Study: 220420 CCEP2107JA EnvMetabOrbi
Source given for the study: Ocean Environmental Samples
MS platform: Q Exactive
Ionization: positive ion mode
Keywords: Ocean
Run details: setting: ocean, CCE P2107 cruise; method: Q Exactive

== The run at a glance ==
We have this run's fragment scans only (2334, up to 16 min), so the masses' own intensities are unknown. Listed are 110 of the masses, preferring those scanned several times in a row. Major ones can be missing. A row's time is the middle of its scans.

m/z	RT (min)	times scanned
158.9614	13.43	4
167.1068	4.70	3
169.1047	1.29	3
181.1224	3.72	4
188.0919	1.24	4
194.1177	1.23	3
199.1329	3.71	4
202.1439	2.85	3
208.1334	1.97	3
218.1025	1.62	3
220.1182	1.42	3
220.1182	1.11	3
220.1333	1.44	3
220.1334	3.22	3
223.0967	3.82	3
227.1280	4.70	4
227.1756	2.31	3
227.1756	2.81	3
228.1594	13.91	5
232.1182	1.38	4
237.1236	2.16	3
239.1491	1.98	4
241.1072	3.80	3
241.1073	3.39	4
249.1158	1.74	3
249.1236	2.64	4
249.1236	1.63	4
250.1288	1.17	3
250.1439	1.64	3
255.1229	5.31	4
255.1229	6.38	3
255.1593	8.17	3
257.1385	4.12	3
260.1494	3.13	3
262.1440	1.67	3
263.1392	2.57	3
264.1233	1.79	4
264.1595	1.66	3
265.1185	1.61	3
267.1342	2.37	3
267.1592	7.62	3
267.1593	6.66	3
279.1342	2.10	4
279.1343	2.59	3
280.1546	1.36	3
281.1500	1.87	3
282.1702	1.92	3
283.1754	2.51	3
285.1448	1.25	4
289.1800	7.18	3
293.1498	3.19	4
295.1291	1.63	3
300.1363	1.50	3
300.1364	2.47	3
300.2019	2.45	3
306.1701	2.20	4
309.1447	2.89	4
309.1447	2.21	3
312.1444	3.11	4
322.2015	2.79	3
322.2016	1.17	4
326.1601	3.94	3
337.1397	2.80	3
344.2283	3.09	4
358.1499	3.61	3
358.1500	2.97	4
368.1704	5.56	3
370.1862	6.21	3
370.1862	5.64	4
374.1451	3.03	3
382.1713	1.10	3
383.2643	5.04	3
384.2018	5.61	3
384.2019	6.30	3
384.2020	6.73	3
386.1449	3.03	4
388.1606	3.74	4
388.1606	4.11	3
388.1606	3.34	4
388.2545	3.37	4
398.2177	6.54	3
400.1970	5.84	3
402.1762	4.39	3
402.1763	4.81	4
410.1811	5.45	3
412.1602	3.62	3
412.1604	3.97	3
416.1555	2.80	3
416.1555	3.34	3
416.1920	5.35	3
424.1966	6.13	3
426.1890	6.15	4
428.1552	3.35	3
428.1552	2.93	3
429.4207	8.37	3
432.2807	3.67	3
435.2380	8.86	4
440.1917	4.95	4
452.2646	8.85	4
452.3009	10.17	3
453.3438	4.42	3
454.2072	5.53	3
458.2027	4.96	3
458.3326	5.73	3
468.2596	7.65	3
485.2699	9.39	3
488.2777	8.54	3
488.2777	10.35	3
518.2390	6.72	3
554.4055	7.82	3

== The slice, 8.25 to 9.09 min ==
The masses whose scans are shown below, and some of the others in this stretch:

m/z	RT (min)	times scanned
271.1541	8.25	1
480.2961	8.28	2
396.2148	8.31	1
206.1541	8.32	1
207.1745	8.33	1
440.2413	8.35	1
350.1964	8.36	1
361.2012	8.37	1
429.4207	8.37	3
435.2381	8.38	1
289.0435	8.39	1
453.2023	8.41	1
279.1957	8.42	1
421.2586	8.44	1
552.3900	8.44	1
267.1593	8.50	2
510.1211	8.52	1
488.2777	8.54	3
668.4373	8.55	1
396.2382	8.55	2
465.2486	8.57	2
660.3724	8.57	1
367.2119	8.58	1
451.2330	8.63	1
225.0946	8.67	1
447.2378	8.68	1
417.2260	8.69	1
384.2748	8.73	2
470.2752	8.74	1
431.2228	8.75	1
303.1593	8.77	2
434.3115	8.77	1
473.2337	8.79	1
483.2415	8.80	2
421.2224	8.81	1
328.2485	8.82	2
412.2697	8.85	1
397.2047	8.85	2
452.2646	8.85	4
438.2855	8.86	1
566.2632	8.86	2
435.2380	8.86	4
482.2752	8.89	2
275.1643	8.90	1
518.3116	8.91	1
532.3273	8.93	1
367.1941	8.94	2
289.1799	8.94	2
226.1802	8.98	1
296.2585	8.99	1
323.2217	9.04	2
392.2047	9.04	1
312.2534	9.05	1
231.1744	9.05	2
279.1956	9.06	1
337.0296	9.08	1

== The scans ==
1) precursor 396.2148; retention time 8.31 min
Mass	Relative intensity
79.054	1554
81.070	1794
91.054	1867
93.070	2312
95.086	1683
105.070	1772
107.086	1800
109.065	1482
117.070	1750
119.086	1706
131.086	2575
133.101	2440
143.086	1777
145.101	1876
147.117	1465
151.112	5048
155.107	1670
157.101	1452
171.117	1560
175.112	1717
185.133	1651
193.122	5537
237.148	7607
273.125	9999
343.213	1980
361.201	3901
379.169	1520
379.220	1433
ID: Tentative composition C18H35ClNO6+. Another ion of the same compound would help confirm this. Confidence 0.67.
Assigned peaks: 79.054 C6H7+ | 81.070 C6H9+ | 91.054 C7H7+ | 93.070 C7H9+ | 95.086 C7H11+ | 105.070 C8H9+ | 107.086 C8H11+ | 109.065 C7H9O+ | 117.070 C9H9+ | 119.086 C9H11+ | 143.086 C11H11+ | 147.117 C11H15+ | 151.112 C10H15O+ | 155.107 C9H15O2+ | 157.101 C12H13+ | 171.117 C13H15+ | 175.112 C12H15O+ | 185.133 C14H17+ | 193.122 C12H17O2+

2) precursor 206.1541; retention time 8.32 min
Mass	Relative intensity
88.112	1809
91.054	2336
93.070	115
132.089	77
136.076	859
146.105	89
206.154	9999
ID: Ion C13H20NO+, likely [M+H]+ of C13H19NO; structure open. Confidence 1.00.
Assigned peaks: 88.112 C5H14N+ | 91.054 C7H7+ | 93.070 C7H9+ | 136.076 C8H10NO+ (loss of C5H10) | 206.154 C13H20NO+ precursor
Candidates for C13H19NO [M+H]+, with the chance of each: N-pentyl-2-phenylacetamide, CCCCCNC(=O)Cc1ccccc1 0.09 | N-(2-methylbutyl)-2-phenylacetamide, CCC(C)CNC(=O)Cc1ccccc1 0.07 | other 0.84

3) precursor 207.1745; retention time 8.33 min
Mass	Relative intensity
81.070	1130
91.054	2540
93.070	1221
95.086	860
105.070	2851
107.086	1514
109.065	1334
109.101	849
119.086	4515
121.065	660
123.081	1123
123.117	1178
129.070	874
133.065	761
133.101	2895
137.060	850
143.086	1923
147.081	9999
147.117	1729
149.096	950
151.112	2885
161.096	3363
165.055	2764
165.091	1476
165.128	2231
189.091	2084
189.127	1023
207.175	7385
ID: The ion is C14H23O+. Confidence 1.00.
Assigned peaks: 81.070 C6H9+ | 91.054 C7H7+ | 93.070 C7H9+ | 95.086 C7H11+ | 105.070 C8H9+ | 107.086 C8H11+ | 109.065 C7H9O+ (loss of C7H14) | 109.101 C8H13+ (loss of C6H10O) | 119.086 C9H11+ (loss of C5H12O) | 121.065 C8H9O+ (loss of C6H14) | 123.081 C8H11O+ (loss of C6H12) | 123.117 C9H15+ (loss of C5H8O) | 147.117 C11H15+ (loss of C3H8O) | 151.112 C10H15O+ (loss of C4H8) | 165.128 C11H17O+ (loss of C3H6) | 207.175 C14H23O+ precursor

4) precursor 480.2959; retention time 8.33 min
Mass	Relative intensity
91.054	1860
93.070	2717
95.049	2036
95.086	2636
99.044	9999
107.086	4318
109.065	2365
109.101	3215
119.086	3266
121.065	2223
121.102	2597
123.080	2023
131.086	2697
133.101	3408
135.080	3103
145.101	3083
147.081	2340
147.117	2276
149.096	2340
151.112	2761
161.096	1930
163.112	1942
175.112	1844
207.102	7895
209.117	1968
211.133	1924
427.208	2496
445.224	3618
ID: Ion C26H42NO7+, likely [M+NH4]+ of C26H38O7; structure open. Confidence 0.96.
Assigned peaks: 91.054 C7H7+ | 93.070 C7H9+ | 95.049 C6H7O+ | 95.086 C7H11+ | 99.044 C5H7O2+ | 107.086 C8H11+ | 109.065 C7H9O+ | 109.101 C8H13+ | 119.086 C9H11+ | 121.065 C8H9O+ | 123.080 C8H11O+ | 135.080 C9H11O+ | 147.081 C10H11O+ | 147.117 C11H15+ | 151.112 C10H15O+ | 161.096 C11H13O+ | 163.112 C11H15O+ | 175.112 C12H15O+ | 207.102 C12H15O3+ | 209.117 C12H17O3+ | 211.133 C12H19O3+

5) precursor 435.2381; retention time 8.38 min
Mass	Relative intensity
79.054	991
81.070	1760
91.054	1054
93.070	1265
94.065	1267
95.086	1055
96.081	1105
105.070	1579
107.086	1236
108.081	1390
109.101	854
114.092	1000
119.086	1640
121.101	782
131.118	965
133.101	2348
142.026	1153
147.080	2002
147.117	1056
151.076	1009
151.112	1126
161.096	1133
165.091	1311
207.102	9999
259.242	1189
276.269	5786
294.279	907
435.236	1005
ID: The ion is C24H35O7+. Confidence 0.99.
Assigned peaks: 79.054 C6H7+ | 81.070 C6H9+ | 91.054 C7H7+ | 93.070 C7H9+ | 95.086 C7H11+ | 105.070 C8H9+ | 107.086 C8H11+ | 109.101 C8H13+ | 119.086 C9H11+ | 142.026 C6H6O4+• | 147.080 C10H11O+ | 147.117 C11H15+ | 151.076 C9H11O2+ | 151.112 C10H15O+ | 161.096 C11H13O+ | 165.091 C10H13O2+ | 207.102 C12H15O3+ | 259.242 C19H31+ | 435.236 C24H35O7+ precursor

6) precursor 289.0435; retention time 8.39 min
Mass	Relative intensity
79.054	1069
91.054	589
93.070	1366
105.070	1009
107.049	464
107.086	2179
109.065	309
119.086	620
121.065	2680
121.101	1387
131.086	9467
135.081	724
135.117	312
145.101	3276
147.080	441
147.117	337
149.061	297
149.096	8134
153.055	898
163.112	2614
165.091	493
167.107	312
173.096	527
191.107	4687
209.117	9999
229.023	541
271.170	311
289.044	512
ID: Ion C12H18BrO3+, likely [M+H]+ of C12H17BrO3; structure open. Confidence 0.97.
Assigned peaks: 79.054 C6H7+ | 91.054 C7H7+ | 93.070 C7H9+ | 105.070 C8H9+ | 107.049 C7H7O+ | 107.086 C8H11+ | 119.086 C9H11+ | 121.065 C8H9O+ | 135.081 C9H11O+ | 147.080 C10H11O+ | 153.055 C8H9O3+ | 163.112 C11H15O+ | 165.091 C10H13O2+ | 173.096 C12H13O+ | 191.107 C12H15O2+ | 209.117 C12H17O3+ (loss of HBr) | 229.023 C10H14BrO+ (loss of C2H4O2) | 289.044 C12H18BrO3+ precursor

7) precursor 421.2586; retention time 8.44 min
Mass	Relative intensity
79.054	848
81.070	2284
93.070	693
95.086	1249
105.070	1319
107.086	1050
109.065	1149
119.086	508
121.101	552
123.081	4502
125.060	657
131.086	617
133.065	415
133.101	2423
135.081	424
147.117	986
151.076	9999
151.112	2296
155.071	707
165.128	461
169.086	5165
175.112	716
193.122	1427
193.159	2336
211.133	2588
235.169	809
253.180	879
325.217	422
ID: The ion is C24H37O6+. Confidence 0.92.
Assigned peaks: 79.054 C6H7+ | 81.070 C6H9+ | 93.070 C7H9+ | 95.086 C7H11+ | 105.070 C8H9+ | 107.086 C8H11+ | 109.065 C7H9O+ | 119.086 C9H11+ | 123.081 C8H11O+ | 125.060 C7H9O2+ | 133.065 C9H9O+ | 135.081 C9H11O+ | 147.117 C11H15+ | 151.076 C9H11O2+ | 151.112 C10H15O+ | 155.071 C8H11O3+ | 165.128 C11H17O+ | 169.086 C9H13O3+ | 175.112 C12H15O+ | 193.122 C12H17O2+ | 193.159 C13H21O+ | 211.133 C12H19O3+ | 235.169 C15H23O2+ | 253.180 C15H25O3+ | 325.217 C22H29O2+

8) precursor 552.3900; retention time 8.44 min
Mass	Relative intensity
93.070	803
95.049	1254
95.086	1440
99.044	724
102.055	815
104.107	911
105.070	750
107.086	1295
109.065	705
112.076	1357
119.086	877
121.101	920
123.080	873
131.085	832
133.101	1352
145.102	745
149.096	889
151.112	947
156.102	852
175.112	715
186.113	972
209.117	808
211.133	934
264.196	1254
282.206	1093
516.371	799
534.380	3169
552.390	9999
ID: The ion is C31H54NO7+. Confidence 0.97.
Assigned peaks: 93.070 C7H9+ | 95.049 C6H7O+ | 95.086 C7H11+ | 99.044 C5H7O2+ | 102.055 C4H8NO2+ | 104.107 C5H14NO+ | 105.070 C8H9+ | 107.086 C8H11+ | 109.065 C7H9O+ | 112.076 C6H10NO+ | 119.086 C9H11+ | 123.080 C8H11O+ | 151.112 C10H15O+ | 156.102 C8H14NO2+ | 175.112 C12H15O+ | 186.113 C9H16NO3+ | 209.117 C12H17O3+ | 211.133 C12H19O3+ | 264.196 C16H26NO2+ | 282.206 C16H28NO3+ | 534.380 C31H52NO6+ (loss of H2O) | 552.390 C31H54NO7+ precursor

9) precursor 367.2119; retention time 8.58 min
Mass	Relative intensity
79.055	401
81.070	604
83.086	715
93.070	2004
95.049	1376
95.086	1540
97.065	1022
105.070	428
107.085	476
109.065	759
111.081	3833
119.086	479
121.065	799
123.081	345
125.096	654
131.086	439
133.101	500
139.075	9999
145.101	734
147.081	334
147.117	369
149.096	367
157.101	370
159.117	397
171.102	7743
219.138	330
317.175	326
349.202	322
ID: The ion is C20H31O6+. Confidence 1.00.
Assigned peaks: 79.055 C6H7+ | 81.070 C6H9+ | 83.086 C6H11+ | 93.070 C7H9+ | 95.049 C6H7O+ | 95.086 C7H11+ | 97.065 C6H9O+ | 105.070 C8H9+ | 107.085 C8H11+ | 109.065 C7H9O+ | 111.081 C7H11O+ | 119.086 C9H11+ | 121.065 C8H9O+ | 125.096 C8H13O+ | 139.075 C8H11O2+ | 171.102 C9H15O3+

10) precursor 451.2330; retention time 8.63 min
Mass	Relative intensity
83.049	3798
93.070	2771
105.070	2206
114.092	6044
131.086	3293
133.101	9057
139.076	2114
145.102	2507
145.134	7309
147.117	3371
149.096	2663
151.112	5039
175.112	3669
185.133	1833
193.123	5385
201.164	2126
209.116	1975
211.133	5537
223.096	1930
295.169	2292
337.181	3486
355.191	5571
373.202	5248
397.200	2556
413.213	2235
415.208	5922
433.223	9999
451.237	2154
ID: Losses from the precursor: H2O to 433.223. Small ions: 151.112 C10H15O+, 147.117 C11H15+, 145.134 C7H17N2O+, 139.076 C8H11O2+, 114.092 C6H12NO+, 105.070 C8H9+, 93.070 C7H9+, 83.049 C5H7O+. Ranked ion formulas (unconfirmed): C25H31N4O4+ 0.13. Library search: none.

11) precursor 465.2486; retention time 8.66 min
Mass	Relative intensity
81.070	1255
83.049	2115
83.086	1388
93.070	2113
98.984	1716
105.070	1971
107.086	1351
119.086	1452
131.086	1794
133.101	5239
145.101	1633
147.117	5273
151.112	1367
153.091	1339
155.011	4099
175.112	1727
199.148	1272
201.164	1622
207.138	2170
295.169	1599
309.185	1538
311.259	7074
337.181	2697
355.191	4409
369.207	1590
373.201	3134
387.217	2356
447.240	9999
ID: The ion is C25H37O8+. Confidence 0.99.
Assigned peaks: 81.070 C6H9+ | 83.049 C5H7O+ | 83.086 C6H11+ | 93.070 C7H9+ | 105.070 C8H9+ | 107.086 C8H11+ | 119.086 C9H11+ | 147.117 C11H15+ | 151.112 C10H15O+ | 153.091 C9H13O2+ | 175.112 C12H15O+ | 199.148 C15H19+ | 201.164 C15H21+ | 207.138 C13H19O2+ | 337.181 C22H25O3+ | 355.191 C22H27O4+ | 369.207 C23H29O4+ | 373.201 C22H29O5+ (loss of C3H8O3) | 387.217 C23H31O5+ (loss of C2H6O3) | 447.240 C25H35O7+ (loss of H2O)

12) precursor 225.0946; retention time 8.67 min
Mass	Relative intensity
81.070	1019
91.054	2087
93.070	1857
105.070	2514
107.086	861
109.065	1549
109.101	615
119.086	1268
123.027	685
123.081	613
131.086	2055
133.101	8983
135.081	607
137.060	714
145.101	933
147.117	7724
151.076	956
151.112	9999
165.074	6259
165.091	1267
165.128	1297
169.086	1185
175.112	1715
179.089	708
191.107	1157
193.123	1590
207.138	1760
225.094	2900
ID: Tentative composition C12H17O2S+. Confidence 0.72.
Assigned peaks: 81.070 C6H9+ | 91.054 C7H7+ | 93.070 C7H9+ | 105.070 C8H9+ | 107.086 C8H11+ | 109.065 C7H9O+ | 109.101 C8H13+ | 119.086 C9H11+ | 123.027 C7H7S+ | 123.081 C8H11O+ | 135.081 C9H11O+ (loss of C3H6OS) | 137.060 C8H9O2+ (loss of C4H8S) | 147.117 C11H15+ (loss of CH2O2S) | 151.076 C9H11O2+ (loss of C3H6S) | 151.112 C10H15O+ (loss of C2H2OS) | 165.074 C10H13S+ (loss of C2H4O2) | 165.091 C10H13O2+ (loss of C2H4S) | 165.128 C11H17O+ (loss of COS) | 175.112 C12H15O+ (loss of H2OS) | 179.089 C11H15S+ (loss of CH2O2) | 191.107 C12H15O2+ (loss of H2S) | 193.123 C12H17O2+ (loss of S) | 225.094 C12H17O2S+ precursor

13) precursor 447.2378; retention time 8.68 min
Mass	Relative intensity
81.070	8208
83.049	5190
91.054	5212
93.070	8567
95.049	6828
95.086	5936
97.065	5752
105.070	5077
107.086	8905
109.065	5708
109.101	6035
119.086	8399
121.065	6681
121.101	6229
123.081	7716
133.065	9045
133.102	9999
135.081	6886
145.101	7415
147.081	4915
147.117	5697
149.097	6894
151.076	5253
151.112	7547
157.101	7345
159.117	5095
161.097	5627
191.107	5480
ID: The ion is C25H35O7+. Confidence 0.98.
Assigned peaks: 81.070 C6H9+ | 83.049 C5H7O+ | 91.054 C7H7+ | 93.070 C7H9+ | 95.049 C6H7O+ | 95.086 C7H11+ | 97.065 C6H9O+ | 105.070 C8H9+ | 107.086 C8H11+ | 109.065 C7H9O+ | 109.101 C8H13+ | 119.086 C9H11+ | 121.065 C8H9O+ | 123.081 C8H11O+ | 133.065 C9H9O+ | 135.081 C9H11O+ | 147.081 C10H11O+ | 147.117 C11H15+ | 151.076 C9H11O2+ | 151.112 C10H15O+ | 157.101 C12H13+ | 159.117 C12H15+ | 161.097 C11H13O+ | 191.107 C12H15O2+

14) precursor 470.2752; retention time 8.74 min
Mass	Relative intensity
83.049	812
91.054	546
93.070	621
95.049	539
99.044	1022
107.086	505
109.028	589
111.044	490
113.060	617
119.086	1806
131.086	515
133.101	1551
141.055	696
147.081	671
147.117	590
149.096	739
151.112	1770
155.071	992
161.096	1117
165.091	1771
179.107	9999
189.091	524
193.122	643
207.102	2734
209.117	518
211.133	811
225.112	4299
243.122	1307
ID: Ion C24H40NO8+, likely [M+NH4]+ of C24H36O8; structure open. Confidence 0.97.
Assigned peaks: 83.049 C5H7O+ | 91.054 C7H7+ | 93.070 C7H9+ | 95.049 C6H7O+ | 99.044 C5H7O2+ | 107.086 C8H11+ | 109.028 C6H5O2+ | 111.044 C6H7O2+ | 113.060 C6H9O2+ | 119.086 C9H11+ | 141.055 C7H9O3+ | 147.081 C10H11O+ | 147.117 C11H15+ | 151.112 C10H15O+ | 155.071 C8H11O3+ | 161.096 C11H13O+ | 165.091 C10H13O2+ | 179.107 C11H15O2+ | 189.091 C12H13O2+ | 193.122 C12H17O2+ | 207.102 C12H15O3+ | 209.117 C12H17O3+ | 211.133 C12H19O3+ | 225.112 C12H17O4+ | 243.122 C12H19O5+

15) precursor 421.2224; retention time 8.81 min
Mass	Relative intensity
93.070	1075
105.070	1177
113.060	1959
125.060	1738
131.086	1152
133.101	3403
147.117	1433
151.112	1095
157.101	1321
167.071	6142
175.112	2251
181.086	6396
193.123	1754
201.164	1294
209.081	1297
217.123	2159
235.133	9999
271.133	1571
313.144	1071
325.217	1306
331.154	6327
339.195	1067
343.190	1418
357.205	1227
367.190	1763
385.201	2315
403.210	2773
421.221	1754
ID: The ion is C23H33O7+. Confidence 0.99.
Assigned peaks: 93.070 C7H9+ | 105.070 C8H9+ | 113.060 C6H9O2+ | 125.060 C7H9O2+ | 147.117 C11H15+ | 151.112 C10H15O+ | 157.101 C12H13+ | 167.071 C9H11O3+ | 175.112 C12H15O+ | 181.086 C10H13O3+ | 193.123 C12H17O2+ | 201.164 C15H21+ | 209.081 C11H13O4+ | 217.123 C14H17O2+ | 235.133 C14H19O3+ | 271.133 C17H19O3+ | 325.217 C22H29O2+ (loss of CH4O5) | 331.154 C19H23O5+ (loss of C4H10O2) | 339.195 C22H27O3+ | 343.190 C21H27O4+ (loss of C2H6O3) | 357.205 C22H29O4+ (loss of CH2O2 + H2O) | 367.190 C23H27O4+ (loss of 3 H2O) | 385.201 C23H29O5+ (loss of 2 H2O) | 421.221 C23H33O7+ precursor

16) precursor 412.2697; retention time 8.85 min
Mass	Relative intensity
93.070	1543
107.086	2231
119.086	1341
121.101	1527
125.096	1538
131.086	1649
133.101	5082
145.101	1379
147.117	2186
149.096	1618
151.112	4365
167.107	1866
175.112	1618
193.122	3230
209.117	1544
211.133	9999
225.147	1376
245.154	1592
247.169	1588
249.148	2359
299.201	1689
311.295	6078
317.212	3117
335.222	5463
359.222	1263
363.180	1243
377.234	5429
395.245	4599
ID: Tentative composition C22H38NO6+. Confidence 0.88.
Assigned peaks: 93.070 C7H9+ | 107.086 C8H11+ | 119.086 C9H11+ | 125.096 C8H13O+ | 147.117 C11H15+ | 151.112 C10H15O+ | 167.107 C10H15O2+ | 175.112 C12H15O+ | 193.122 C12H17O2+ | 209.117 C12H17O3+ | 211.133 C12H19O3+ | 247.169 C16H23O2+ | 249.148 C15H21O3+ | 299.201 C20H27O2+ | 317.212 C20H29O3+ | 335.222 C20H31O4+ (loss of C2H7NO2) | 359.222 C22H31O4+ (loss of 2 H2O + NH3) | 377.234 C22H33O5+ (loss of H2O + NH3)

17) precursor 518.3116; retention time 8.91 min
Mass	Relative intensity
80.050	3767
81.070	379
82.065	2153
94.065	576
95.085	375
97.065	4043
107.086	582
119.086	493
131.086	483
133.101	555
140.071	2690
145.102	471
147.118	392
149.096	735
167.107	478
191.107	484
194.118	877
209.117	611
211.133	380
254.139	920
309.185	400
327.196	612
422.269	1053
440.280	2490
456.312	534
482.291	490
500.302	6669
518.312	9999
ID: The ion is C29H44NO7+. Confidence 0.98.
Assigned peaks: 80.050 C5H6N+ | 81.070 C6H9+ | 82.065 C5H8N+ | 94.065 C6H8N+ | 95.085 C7H11+ | 97.065 C6H9O+ | 107.086 C8H11+ | 119.086 C9H11+ | 140.071 C7H10NO2+ | 147.118 C11H15+ | 167.107 C10H15O2+ | 191.107 C12H15O2+ | 194.118 C11H16NO2+ | 209.117 C12H17O3+ | 211.133 C12H19O3+ | 254.139 C13H20NO4+ | 309.185 C21H25O2+ | 327.196 C21H27O3+ | 422.269 C27H36NO3+ | 440.280 C27H38NO4+ (loss of C2H6O3) | 456.312 C28H42NO4+ (loss of CH2O3) | 482.291 C29H40NO5+ (loss of 2 H2O) | 500.302 C29H42NO6+ (loss of H2O) | 518.312 C29H44NO7+ precursor

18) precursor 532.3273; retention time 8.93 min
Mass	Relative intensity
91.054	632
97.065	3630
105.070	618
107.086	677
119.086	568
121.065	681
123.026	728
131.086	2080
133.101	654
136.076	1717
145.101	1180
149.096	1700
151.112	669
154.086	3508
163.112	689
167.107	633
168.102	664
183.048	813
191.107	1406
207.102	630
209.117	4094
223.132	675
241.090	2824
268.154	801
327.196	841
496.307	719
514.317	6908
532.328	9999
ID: Ion C30H46NO7+, likely [M+H]+ of C30H45NO7; structure open. Confidence 0.81.
Assigned peaks: 91.054 C7H7+ | 97.065 C6H9O+ | 105.070 C8H9+ | 107.086 C8H11+ | 119.086 C9H11+ | 121.065 C8H9O+ | 136.076 C8H10NO+ | 151.112 C10H15O+ | 154.086 C8H12NO2+ | 163.112 C11H15O+ | 167.107 C10H15O2+ | 168.102 C9H14NO2+ | 191.107 C12H15O2+ | 207.102 C12H15O3+ | 209.117 C12H17O3+ | 241.090 C18H11N+• | 268.154 C14H22NO4+ | 327.196 C21H27O3+ | 496.307 C30H42NO5+ (loss of 2 H2O) | 514.317 C30H44NO6+ (loss of H2O) | 532.328 C30H46NO7+ precursor

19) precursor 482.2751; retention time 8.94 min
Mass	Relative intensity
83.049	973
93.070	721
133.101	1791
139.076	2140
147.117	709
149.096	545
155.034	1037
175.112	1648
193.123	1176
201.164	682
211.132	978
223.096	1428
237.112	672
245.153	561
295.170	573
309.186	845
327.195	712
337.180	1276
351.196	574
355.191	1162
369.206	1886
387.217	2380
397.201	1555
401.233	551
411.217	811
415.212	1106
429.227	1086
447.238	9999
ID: Ion C25H40NO8+, likely [M+NH4]+ of C25H36O8; structure open. Confidence 0.98.
Assigned peaks: 83.049 C5H7O+ | 93.070 C7H9+ | 139.076 C8H11O2+ | 147.117 C11H15+ | 155.034 C7H7O4+ | 175.112 C12H15O+ | 193.123 C12H17O2+ | 201.164 C15H21+ | 211.132 C12H19O3+ | 223.096 C12H15O4+ | 237.112 C13H17O4+ | 245.153 C16H21O2+ | 337.180 C22H25O3+ | 351.196 C23H27O3+ | 355.191 C22H27O4+ | 369.206 C23H29O4+ | 387.217 C23H31O5+ | 397.201 C24H29O5+ | 401.233 C24H33O5+ | 411.217 C25H31O5+ | 415.212 C24H31O6+ | 429.227 C25H33O6+ (loss of 2 H2O + NH3) | 447.238 C25H35O7+ (loss of H2O + NH3)

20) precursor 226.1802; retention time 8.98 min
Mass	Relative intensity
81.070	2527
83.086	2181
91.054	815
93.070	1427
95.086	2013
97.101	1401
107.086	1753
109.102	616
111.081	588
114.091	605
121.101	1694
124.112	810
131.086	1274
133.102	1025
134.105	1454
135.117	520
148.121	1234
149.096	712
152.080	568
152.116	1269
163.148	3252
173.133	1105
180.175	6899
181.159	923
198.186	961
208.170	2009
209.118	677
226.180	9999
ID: The ion is C13H24NO2+. Confidence 1.00.
Assigned peaks: 81.070 C6H9+ | 83.086 C6H11+ | 91.054 C7H7+ | 93.070 C7H9+ | 95.086 C7H11+ | 97.101 C7H13+ | 107.086 C8H11+ | 109.102 C8H13+ | 111.081 C7H11O+ | 114.091 C6H12NO+ | 124.112 C8H14N+ | 135.117 C10H15+ (loss of C3H9NO2) | 163.148 C12H19+ (loss of CH5NO2) | 173.133 C13H17+ (loss of 2 H2O + NH3) | 180.175 C12H22N+ (loss of CH2O2) | 181.159 C12H21O+ (loss of CH3NO) | 198.186 C12H24NO+ (loss of CO) | 208.170 C13H22NO+ (loss of H2O) | 226.180 C13H24NO2+ precursor

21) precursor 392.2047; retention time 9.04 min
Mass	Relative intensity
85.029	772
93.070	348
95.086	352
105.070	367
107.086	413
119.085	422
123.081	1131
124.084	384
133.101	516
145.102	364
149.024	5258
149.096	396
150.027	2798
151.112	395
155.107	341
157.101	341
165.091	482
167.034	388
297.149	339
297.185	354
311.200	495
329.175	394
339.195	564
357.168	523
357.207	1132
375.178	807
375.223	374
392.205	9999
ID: The ion is C19H31NNaO6+. Another ion of the same compound would help confirm this. Confidence 0.94.
Assigned peaks: 85.029 C4H5O2+ | 93.070 C7H9+ | 95.086 C7H11+ | 105.070 C8H9+ | 107.086 C8H11+ | 119.085 C9H11+ | 123.081 C8H11O+ | 149.024 C8H5O3+ | 151.112 C10H15O+ | 155.107 C9H15O2+ | 157.101 C12H13+ | 165.091 C10H13O2+ | 167.034 C8H7O4+ | 297.149 C19H21O3+ | 375.178 C19H28NaO6+ (loss of NH3) | 392.205 C19H31NNaO6+ precursor

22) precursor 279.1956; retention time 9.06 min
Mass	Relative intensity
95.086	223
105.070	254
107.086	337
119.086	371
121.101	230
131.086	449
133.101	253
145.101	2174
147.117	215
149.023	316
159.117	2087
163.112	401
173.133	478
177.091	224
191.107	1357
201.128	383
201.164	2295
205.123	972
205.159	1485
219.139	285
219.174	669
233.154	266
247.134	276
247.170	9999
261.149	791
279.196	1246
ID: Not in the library, but it fragments like Methyl jasmonate (CCC=CCC1C(=O)CCC1CC(=O)OC) offset by +54.0470 = +C4H6. Likely C17H26O3, observed as [M+H]+. The scaffold is a hypothesis.
Assigned peaks: 95.086 C7H11+ | 105.070 C8H9+ | 107.086 C8H11+ | 119.086 C9H11+ | 147.117 C11H15+ | 159.117 C12H15+ | 163.112 C11H15O+ | 173.133 C13H17+ | 191.107 C12H15O2+ (loss of C5H12O) | 201.164 C15H21+ (loss of C2H6O3) | 205.123 C13H17O2+ (loss of C4H10O) | 205.159 C14H21O+ (loss of C3H6O2) | 219.174 C15H23O+ (loss of C2H4O2) | 247.170 C16H23O2+ (loss of CH4O) | 279.196 C17H27O3+ precursor

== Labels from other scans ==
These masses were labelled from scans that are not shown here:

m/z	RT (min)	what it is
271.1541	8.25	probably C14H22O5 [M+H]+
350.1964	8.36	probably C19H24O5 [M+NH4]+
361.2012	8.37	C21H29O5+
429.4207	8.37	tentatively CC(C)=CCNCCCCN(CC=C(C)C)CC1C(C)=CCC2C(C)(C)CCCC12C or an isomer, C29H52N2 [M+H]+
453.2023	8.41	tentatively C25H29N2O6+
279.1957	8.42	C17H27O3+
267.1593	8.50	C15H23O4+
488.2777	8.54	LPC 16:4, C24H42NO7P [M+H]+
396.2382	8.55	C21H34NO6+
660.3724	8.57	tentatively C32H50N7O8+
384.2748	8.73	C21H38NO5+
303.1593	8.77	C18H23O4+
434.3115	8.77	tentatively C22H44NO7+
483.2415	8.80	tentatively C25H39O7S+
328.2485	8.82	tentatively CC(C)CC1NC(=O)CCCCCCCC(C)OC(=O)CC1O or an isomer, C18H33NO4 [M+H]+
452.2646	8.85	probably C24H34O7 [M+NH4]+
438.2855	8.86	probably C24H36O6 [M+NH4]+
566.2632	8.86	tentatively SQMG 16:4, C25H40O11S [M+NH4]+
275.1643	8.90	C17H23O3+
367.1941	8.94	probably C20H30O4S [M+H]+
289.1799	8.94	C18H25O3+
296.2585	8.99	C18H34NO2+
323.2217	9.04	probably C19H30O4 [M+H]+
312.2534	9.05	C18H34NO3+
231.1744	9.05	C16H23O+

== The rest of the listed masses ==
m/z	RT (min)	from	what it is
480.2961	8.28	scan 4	probably C26H38O7 [M+NH4]+
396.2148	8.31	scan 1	tentatively C18H35ClNO6+, in a PEG-type series, so probably a contaminant
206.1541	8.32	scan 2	probably C13H19NO [M+H]+
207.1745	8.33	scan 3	C14H23O+
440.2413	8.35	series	likely an ethoxylated polymer, one of a series with steps of C2H4O
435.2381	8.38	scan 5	C24H35O7+
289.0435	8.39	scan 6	probably C12H17BrO3 [M+H]+
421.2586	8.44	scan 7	C24H37O6+
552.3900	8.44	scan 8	C31H54NO7+
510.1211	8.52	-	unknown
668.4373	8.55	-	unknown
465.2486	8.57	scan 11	C25H37O8+
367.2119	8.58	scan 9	C20H31O6+
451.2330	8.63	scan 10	unknown
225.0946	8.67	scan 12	tentatively C12H17O2S+
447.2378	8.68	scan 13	C25H35O7+
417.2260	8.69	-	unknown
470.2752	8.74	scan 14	probably C24H36O8 [M+NH4]+
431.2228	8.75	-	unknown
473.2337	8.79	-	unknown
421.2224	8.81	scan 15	C23H33O7+
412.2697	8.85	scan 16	tentatively C22H38NO6+
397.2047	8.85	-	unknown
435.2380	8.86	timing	probably [M+H]+ of the molecule that gives 452.2646 (C24H34O7)
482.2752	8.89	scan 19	probably C25H36O8 [M+NH4]+
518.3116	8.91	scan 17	C29H44NO7+
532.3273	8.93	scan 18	probably C30H45NO7 [M+H]+
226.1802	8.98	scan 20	C13H24NO2+
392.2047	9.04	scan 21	probably C19H31NNaO6+
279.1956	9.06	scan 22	probably C17H26O3 [M+H]+
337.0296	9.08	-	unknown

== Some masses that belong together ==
- At 8.85 min, 2 masses probably come from one molecule, C24H34O7: 452.2646 [M+NH4]+ and 435.2380 [M+H]+.